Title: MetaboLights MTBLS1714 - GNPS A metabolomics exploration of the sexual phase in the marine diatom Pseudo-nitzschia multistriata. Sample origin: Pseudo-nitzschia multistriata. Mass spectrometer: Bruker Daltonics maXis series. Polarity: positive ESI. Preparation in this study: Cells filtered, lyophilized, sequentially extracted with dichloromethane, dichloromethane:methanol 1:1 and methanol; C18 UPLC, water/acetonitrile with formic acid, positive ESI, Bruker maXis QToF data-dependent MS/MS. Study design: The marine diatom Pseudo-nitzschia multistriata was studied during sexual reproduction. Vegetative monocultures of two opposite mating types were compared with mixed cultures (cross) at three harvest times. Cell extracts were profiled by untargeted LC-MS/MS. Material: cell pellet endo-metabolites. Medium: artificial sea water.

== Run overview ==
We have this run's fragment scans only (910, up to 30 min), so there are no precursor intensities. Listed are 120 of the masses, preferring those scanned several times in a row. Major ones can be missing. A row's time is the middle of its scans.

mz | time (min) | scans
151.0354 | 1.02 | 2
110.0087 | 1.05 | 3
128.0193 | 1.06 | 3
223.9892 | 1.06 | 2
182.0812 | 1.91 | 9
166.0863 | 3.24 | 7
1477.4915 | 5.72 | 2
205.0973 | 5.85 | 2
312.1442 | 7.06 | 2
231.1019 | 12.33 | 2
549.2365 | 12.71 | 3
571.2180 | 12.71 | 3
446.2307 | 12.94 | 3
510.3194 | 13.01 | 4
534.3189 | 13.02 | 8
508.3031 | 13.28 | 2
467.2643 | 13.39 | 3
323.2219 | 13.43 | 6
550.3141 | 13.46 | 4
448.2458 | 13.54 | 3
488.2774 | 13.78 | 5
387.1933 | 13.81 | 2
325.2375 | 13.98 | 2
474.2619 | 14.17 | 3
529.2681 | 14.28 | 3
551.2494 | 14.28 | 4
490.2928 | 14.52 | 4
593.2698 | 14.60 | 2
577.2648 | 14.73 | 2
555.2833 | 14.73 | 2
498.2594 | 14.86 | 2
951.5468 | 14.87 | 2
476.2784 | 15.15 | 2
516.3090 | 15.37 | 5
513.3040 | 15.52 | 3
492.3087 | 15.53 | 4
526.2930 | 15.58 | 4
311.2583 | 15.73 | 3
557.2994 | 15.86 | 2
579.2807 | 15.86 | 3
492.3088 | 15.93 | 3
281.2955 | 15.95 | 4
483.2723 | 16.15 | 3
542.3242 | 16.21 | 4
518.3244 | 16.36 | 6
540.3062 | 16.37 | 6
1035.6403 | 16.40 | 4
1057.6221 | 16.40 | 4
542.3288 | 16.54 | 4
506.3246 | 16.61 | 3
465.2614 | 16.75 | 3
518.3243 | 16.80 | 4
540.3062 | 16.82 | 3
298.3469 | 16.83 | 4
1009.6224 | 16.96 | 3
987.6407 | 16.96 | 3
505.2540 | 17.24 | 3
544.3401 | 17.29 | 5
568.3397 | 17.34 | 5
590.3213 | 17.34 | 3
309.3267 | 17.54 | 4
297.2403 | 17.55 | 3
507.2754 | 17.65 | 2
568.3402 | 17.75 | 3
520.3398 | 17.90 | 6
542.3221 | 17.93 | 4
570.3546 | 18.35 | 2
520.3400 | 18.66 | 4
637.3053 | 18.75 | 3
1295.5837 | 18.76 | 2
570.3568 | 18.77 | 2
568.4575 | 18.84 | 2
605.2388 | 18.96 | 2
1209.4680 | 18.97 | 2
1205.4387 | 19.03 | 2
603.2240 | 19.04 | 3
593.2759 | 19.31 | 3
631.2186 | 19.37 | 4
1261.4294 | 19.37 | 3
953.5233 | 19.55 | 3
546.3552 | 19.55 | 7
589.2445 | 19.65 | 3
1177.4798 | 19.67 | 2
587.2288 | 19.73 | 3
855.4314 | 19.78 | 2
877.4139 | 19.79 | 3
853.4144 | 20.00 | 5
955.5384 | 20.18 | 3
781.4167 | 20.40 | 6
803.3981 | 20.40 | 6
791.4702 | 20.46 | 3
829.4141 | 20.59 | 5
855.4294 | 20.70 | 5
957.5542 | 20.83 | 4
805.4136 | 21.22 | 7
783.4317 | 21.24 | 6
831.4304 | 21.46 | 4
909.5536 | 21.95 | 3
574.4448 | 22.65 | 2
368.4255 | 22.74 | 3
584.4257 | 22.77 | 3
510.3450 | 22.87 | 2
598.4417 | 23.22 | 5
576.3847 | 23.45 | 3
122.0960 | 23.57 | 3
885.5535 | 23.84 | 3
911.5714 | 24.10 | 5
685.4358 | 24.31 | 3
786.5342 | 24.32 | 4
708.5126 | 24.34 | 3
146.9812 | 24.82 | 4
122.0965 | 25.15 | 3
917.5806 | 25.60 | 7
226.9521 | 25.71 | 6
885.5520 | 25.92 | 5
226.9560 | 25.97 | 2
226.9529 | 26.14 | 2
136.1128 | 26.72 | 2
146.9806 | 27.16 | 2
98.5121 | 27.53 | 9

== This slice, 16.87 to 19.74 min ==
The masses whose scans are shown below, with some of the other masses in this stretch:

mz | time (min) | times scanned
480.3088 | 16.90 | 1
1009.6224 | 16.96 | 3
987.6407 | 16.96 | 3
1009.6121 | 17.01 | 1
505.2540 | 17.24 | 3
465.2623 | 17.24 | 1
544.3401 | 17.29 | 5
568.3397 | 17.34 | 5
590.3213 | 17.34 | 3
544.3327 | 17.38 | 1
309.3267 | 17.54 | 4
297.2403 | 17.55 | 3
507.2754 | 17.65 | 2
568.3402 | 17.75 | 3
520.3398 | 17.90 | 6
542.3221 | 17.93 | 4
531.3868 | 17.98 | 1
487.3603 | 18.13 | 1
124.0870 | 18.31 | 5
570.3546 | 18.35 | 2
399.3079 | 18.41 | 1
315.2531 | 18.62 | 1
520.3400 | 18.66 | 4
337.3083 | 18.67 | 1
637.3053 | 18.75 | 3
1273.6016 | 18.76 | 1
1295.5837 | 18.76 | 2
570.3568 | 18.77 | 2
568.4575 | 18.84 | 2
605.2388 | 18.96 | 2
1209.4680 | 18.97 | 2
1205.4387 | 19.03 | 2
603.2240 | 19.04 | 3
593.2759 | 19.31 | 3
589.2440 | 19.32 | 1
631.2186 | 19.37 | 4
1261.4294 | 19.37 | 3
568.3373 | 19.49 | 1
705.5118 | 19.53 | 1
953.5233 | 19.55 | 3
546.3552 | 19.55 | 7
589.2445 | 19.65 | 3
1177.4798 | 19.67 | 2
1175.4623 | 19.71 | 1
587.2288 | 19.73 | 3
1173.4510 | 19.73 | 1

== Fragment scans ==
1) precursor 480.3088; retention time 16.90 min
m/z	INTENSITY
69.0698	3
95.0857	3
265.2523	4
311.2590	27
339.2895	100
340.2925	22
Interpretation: Fragments are those of a lysophosphatidylethanolamine. Mass fits LPE 18:1, C23H46NO7P, as [M+H]+. The chain is known only by its carbons and double bonds.
Fragment ions:
  339.2895 C21H39O3+
  311.2590 C19H35O3+
  265.2523 C18H33O+

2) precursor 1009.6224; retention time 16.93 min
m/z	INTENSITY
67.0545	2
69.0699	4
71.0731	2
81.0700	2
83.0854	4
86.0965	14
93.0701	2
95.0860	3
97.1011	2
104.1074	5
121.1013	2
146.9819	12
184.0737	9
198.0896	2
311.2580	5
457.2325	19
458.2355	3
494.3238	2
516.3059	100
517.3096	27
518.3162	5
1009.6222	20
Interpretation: Best ion formula, uncertain: C48H96N2NaO14P2+. (p = 0.54).
Fragment ions:
  1009.6222 C48H96N2NaO14P2+ precursor
  516.3059 C24H48NNaO7P+
  146.9819 C2H5NaO4P+
  104.1074 C5H14NO+
  86.0965 C5H12N+
  69.0699 C5H9+

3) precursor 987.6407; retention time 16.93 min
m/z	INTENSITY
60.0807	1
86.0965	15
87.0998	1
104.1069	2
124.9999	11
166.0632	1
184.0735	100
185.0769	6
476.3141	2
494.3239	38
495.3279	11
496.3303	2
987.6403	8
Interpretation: Best ion formula, uncertain: C48H97N2O14P2+. (p = 0.88).
Fragment ions:
  987.6403 C48H97N2O14P2+ precursor
  494.3239 C24H49NO7P+
  184.0735 C5H15NO4P+
  124.9999 C2H6O4P+
  86.0965 C5H12N+

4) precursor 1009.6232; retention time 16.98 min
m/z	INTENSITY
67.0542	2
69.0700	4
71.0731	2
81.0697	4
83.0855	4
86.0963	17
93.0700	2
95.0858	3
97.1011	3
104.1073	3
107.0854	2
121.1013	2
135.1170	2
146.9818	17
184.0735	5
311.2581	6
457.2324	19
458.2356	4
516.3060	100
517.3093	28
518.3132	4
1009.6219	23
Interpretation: Best ion formula, uncertain: C48H96N2NaO14P2+. (p = 0.54).
Fragment ions:
  516.3060 C24H48NNaO7P+
  146.9818 C2H5NaO4P+
  86.0963 C5H12N+
  69.0700 C5H9+

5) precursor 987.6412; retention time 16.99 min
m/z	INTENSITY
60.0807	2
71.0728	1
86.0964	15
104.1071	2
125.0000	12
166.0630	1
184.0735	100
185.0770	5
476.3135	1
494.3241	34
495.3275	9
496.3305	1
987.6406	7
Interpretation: Best ion formula, uncertain: C48H97N2O14P2+. (p = 0.88). Class: Glycerophospholipids.
Fragment ions:
  987.6406 C48H97N2O14P2+ precursor
  494.3241 C24H49NO7P+
  184.0735 C5H15NO4P+
  125.0000 C2H6O4P+
  86.0964 C5H12N+

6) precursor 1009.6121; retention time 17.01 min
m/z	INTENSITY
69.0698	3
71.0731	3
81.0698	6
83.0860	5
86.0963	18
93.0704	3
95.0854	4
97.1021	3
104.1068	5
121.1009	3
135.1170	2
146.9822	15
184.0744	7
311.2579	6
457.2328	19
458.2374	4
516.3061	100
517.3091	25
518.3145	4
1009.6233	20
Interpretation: By mass alone: 86.0963 C5H12N+, 81.0698 C6H9+.

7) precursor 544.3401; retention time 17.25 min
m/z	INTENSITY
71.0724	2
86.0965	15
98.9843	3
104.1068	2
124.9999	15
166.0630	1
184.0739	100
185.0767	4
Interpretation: A weak lead: LPC 20:4, C28H50NO7P, [M+H]+. (p = 0.53).
Fragment ions:
  184.0739 C5H15NO4P+
  124.9999 C2H6O4P+
  86.0965 C5H12N+

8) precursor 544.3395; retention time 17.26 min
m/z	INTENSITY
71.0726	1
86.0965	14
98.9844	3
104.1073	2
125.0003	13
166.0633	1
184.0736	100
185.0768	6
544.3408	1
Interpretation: A weak lead: LPC 20:4, C28H50NO7P, [M+H]+. (p = 0.53).
Fragment ions:
  544.3408 C28H51NO7P+ precursor
  184.0736 C5H15NO4P+
  125.0003 C2H6O4P+
  86.0965 C5H12N+

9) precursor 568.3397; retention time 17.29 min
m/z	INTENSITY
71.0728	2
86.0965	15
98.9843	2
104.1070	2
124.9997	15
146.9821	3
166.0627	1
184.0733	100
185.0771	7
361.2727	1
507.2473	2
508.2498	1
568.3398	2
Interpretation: Likely the lipid LPC 22:6 (C30H50NO7P, [M+H]+). (p = 0.83).
Fragment ions:
  568.3398 C30H51NO7P+ precursor
  184.0733 C5H15NO4P+
  124.9997 C2H6O4P+
  86.0965 C5H12N+

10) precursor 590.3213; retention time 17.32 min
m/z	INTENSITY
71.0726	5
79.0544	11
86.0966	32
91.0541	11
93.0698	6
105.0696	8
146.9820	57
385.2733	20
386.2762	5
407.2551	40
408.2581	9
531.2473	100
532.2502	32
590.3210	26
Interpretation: Elutes with scan 9, and together they fit one molecule, C30H50NO7P, as [M+H]+ there and [M+Na]+ here. A weak lead: LPC 22:6, C30H50NO7P, [M+Na]+. (p = 0.65).
Fragment ions:
  590.3210 C30H50NNaO7P+ precursor
  531.2473 C27H41NaO7P+
  385.2733 C25H37O3+
  146.9820 C2H5NaO4P+
  105.0696 C8H9+
  93.0698 C7H9+
  91.0541 C7H7+
  86.0966 C5H12N+
  79.0544 C6H7+

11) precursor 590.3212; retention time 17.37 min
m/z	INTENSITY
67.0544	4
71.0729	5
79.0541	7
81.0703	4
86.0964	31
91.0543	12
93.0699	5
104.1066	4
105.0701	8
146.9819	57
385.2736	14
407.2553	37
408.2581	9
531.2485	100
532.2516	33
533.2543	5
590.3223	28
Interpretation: Elutes with scan 9, and together they fit one molecule, C30H50NO7P, as [M+H]+ there and [M+Na]+ here. A weak lead: LPC 22:6, C30H50NO7P, [M+Na]+. (p = 0.65).
Fragment ions:
  590.3223 C30H50NNaO7P+ precursor
  531.2485 C27H41NaO7P+
  385.2736 C25H37O3+
  146.9819 C2H5NaO4P+
  105.0701 C8H9+
  93.0699 C7H9+
  91.0543 C7H7+
  86.0964 C5H12N+
  81.0703 C6H9+
  79.0541 C6H7+

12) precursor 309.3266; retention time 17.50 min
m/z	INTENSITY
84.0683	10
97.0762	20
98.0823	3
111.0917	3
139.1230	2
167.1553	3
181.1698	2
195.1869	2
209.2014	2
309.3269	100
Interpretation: [M+H]+ of C20H40N2; a weak lead is 2-heptadecyl-4,5-dihydro-1H-imidazole, CCCCCCCCCCCCCCCCCC1=NCCN1 or something close to it. (p = 0.68).
Fragment ions:
  309.3269 C20H41N2+ precursor
  209.2014 C13H25N2+
  181.1698 C11H21N2+
  167.1553 C10H19N2+
  139.1230 C8H15N2+
  111.0917 C6H11N2+
  97.0762 C5H9N2+

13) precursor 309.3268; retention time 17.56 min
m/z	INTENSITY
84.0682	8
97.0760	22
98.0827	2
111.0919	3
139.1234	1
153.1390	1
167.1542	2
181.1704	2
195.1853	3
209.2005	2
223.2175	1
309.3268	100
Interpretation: [M+H]+ of C20H40N2; a weak lead is 2-heptadecyl-4,5-dihydro-1H-imidazole, CCCCCCCCCCCCCCCCCC1=NCCN1 or something close to it. (p = 0.68).
Fragment ions:
  309.3268 C20H41N2+ precursor
  223.2175 C14H27N2+
  209.2005 C13H25N2+
  195.1853 C12H23N2+
  181.1704 C11H21N2+
  167.1542 C10H19N2+
  153.1390 C9H17N2+
  139.1234 C8H15N2+
  111.0919 C6H11N2+
  97.0760 C5H9N2+

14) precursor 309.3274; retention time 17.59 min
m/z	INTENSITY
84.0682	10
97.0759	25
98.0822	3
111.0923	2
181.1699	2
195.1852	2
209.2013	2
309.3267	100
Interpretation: [M+H]+ of C20H40N2; a weak lead is 2-heptadecyl-4,5-dihydro-1H-imidazole, CCCCCCCCCCCCCCCCCC1=NCCN1 or something close to it. (p = 0.68).
Fragment ions:
  309.3267 C20H41N2+ precursor
  209.2013 C13H25N2+
  195.1852 C12H23N2+
  181.1699 C11H21N2+
  111.0923 C6H11N2+
  97.0759 C5H9N2+

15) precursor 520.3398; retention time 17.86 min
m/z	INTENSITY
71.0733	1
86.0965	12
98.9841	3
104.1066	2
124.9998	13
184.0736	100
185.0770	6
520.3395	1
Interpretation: Likely the lipid LPC 18:2 (C26H50NO7P, [M+H]+). (p = 0.84).
Fragment ions:
  520.3395 C26H51NO7P+ precursor
  184.0736 C5H15NO4P+
  124.9998 C2H6O4P+
  86.0965 C5H12N+

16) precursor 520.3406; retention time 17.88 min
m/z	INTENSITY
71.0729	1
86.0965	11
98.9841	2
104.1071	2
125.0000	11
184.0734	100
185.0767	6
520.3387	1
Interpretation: Likely the lipid LPC 18:2 (C26H50NO7P, [M+H]+). (p = 0.84).
Fragment ions:
  520.3387 C26H51NO7P+ precursor
  184.0734 C5H15NO4P+
  125.0000 C2H6O4P+
  86.0965 C5H12N+

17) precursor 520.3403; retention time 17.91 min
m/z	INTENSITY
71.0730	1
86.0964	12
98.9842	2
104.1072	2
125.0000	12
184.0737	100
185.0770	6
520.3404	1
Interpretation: Likely the lipid LPC 18:2 (C26H50NO7P, [M+H]+). (p = 0.84).
Fragment ions:
  520.3404 C26H51NO7P+ precursor
  184.0737 C5H15NO4P+
  125.0000 C2H6O4P+
  86.0964 C5H12N+

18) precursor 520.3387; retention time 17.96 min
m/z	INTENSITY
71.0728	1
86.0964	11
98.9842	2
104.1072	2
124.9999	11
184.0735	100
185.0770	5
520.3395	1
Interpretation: Likely the lipid LPC 18:2 (C26H50NO7P, [M+H]+). (p = 0.84).
Fragment ions:
  520.3395 C26H51NO7P+ precursor
  184.0735 C5H15NO4P+
  124.9999 C2H6O4P+
  86.0964 C5H12N+

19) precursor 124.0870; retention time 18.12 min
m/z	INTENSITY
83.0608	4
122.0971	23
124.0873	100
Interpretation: Best ion formula, uncertain: C6H10N3+.

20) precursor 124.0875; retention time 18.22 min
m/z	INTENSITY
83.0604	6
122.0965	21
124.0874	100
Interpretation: Best ion formula, uncertain: C6H10N3+.

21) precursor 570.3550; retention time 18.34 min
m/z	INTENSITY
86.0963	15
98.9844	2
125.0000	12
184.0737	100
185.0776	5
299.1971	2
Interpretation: The ion is C30H53NO7P+. (p = 1.00). Class: Glycerophospholipids.
Fragment ions:
  184.0737 C5H15NO4P+
  125.0000 C2H6O4P+
  86.0963 C5H12N+

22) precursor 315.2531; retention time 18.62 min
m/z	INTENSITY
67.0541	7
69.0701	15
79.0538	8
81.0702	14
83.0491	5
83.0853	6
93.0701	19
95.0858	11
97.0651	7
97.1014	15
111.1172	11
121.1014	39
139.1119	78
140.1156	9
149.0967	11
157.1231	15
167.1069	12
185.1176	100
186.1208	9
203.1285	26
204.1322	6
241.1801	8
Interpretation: [M+H]+ of Dibutyl sebacate (C18H34O4); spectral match. CCCCOC(=O)CCCCCCCCC(=O)OCCCC. Class: Fatty Acyls.
Fragment ions:
  241.1801 C14H25O3+ (piece *C(=O)CCCCCCCCC(=O)OCCCC)
  203.1285 C10H19O4+
  185.1176 C10H17O3+
  167.1069 C10H15O2+
  157.1231 C9H17O2+ (piece *CCCCC(=O)OCCCC)
  149.0967 C10H13O+
  139.1119 C9H15O+
  121.1014 C9H13+
  111.1172 C8H15+
  97.1014 C7H13+
  97.0651 C6H9O+
  95.0858 C7H11+
  93.0701 C7H9+
  83.0491 C5H7O+
  81.0702 C6H9+
  79.0538 C6H7+
  69.0701 C5H9+
  67.0541 C5H7+

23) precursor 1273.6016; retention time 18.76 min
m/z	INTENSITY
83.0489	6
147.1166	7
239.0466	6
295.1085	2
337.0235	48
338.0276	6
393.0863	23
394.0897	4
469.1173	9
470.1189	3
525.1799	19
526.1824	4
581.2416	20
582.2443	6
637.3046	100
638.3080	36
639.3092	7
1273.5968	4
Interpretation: Possibly a dimer of the ion at 637.3046. By mass alone: 147.1166 C11H15+, 83.0489 C5H7O+.

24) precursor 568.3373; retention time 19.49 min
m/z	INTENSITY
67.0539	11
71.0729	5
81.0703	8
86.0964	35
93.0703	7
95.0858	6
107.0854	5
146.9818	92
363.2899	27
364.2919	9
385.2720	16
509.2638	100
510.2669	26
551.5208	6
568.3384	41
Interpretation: [M+Na]+ of LPC 20:3, C28H52NO7P. (p = 0.92).
Fragment ions:
  568.3384 C28H52NNaO7P+ precursor
  509.2638 C25H43NaO7P+
  363.2899 C23H39O3+
  146.9818 C2H5NaO4P+
  107.0854 C8H11+
  95.0858 C7H11+
  93.0703 C7H9+
  86.0964 C5H12N+
  81.0703 C6H9+
  67.0539 C5H7+

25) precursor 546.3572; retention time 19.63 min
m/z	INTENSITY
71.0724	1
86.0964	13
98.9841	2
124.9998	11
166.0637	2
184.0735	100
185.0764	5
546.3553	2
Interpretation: Comes out with scan 24, and together they fit one molecule, C28H52NO7P, as [M+Na]+ there and [M+H]+ here. Likely the lipid LPC 20:3 (C28H52NO7P, [M+H]+). (p = 0.70).
Fragment ions:
  546.3553 C28H53NO7P+ precursor
  184.0735 C5H15NO4P+
  124.9998 C2H6O4P+
  86.0964 C5H12N+

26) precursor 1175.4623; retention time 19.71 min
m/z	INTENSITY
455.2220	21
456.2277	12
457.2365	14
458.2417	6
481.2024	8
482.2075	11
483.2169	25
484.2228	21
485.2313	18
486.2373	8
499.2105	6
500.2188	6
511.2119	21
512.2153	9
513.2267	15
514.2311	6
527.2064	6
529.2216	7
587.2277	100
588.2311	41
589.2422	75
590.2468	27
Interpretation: Best ion formula, uncertain: C70H61N8O10+. The selected precursor is its M+2 isotope peak.

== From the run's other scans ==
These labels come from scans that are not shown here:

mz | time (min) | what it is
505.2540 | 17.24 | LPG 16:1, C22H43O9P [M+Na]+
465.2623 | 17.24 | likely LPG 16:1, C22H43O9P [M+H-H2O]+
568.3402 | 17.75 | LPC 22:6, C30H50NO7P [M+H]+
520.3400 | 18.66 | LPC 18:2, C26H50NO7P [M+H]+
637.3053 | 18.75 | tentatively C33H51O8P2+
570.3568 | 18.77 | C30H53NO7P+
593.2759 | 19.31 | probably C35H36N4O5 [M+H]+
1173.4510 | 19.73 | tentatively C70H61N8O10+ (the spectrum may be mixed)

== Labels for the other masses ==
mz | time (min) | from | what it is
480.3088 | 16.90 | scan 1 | LPE 18:1, C23H46NO7P [M+H]+
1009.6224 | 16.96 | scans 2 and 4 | tentatively C48H96N2NaO14P2+
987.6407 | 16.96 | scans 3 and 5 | tentatively C48H97N2O14P2+
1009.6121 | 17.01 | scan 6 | unassigned
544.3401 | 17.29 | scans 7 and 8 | tentatively LPC 20:4, C28H50NO7P [M+H]+
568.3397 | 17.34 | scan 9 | likely LPC 22:6, C30H50NO7P [M+H]+
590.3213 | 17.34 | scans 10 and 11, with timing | probably [M+Na]+ of the molecule that gives 568.3397 (likely LPC 22:6)
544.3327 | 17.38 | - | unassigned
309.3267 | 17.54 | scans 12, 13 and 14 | tentatively 2-heptadecyl-4,5-dihydro-1H-imidazole or an isomer, C20H40N2 [M+H]+, usually a lab contaminant
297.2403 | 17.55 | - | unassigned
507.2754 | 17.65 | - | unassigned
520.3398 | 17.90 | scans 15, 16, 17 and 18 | likely LPC 18:2, C26H50NO7P [M+H]+
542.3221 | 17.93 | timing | probably [M+Na]+ of the molecule that gives 520.3398 (likely LPC 18:2)
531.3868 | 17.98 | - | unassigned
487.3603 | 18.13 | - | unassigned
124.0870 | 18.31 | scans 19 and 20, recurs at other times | tentatively C6H10N3+ (perhaps background, or a peak's tail)
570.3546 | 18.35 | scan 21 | C30H53NO7P+
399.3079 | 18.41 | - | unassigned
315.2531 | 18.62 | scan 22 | putatively Dibutyl sebacate, C18H34O4 [M+H]+, usually a lab contaminant
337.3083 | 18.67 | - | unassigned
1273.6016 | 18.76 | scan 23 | unassigned
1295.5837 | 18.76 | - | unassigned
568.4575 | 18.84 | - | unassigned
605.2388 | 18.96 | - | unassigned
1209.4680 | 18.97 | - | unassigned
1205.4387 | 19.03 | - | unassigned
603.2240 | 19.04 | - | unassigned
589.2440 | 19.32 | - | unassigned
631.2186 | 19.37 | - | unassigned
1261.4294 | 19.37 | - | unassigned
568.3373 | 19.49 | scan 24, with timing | probably [M+Na]+ of the molecule that gives 546.3552 (likely LPC 20:3)
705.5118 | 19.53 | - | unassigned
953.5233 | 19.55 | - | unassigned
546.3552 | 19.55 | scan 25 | likely LPC 20:3, C28H52NO7P [M+H]+
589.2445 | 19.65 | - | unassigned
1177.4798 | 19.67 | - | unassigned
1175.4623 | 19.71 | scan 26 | perhaps an isotope peak of C70H61N8O10+
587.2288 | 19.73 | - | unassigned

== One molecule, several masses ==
- At 17.34 min, 2 masses probably come from one molecule, likely LPC 22:6 (C30H50NO7P): 568.3397 [M+H]+ and 590.3213 [M+Na]+.
- At 17.90 min, 2 masses probably come from one molecule, likely LPC 18:2 (C26H50NO7P): 520.3398 [M+H]+ and 542.3221 [M+Na]+.
- At 19.55 min, 2 masses probably come from one molecule, likely LPC 20:3 (C28H52NO7P): 546.3552 [M+H]+ and 568.3373 [M+Na]+.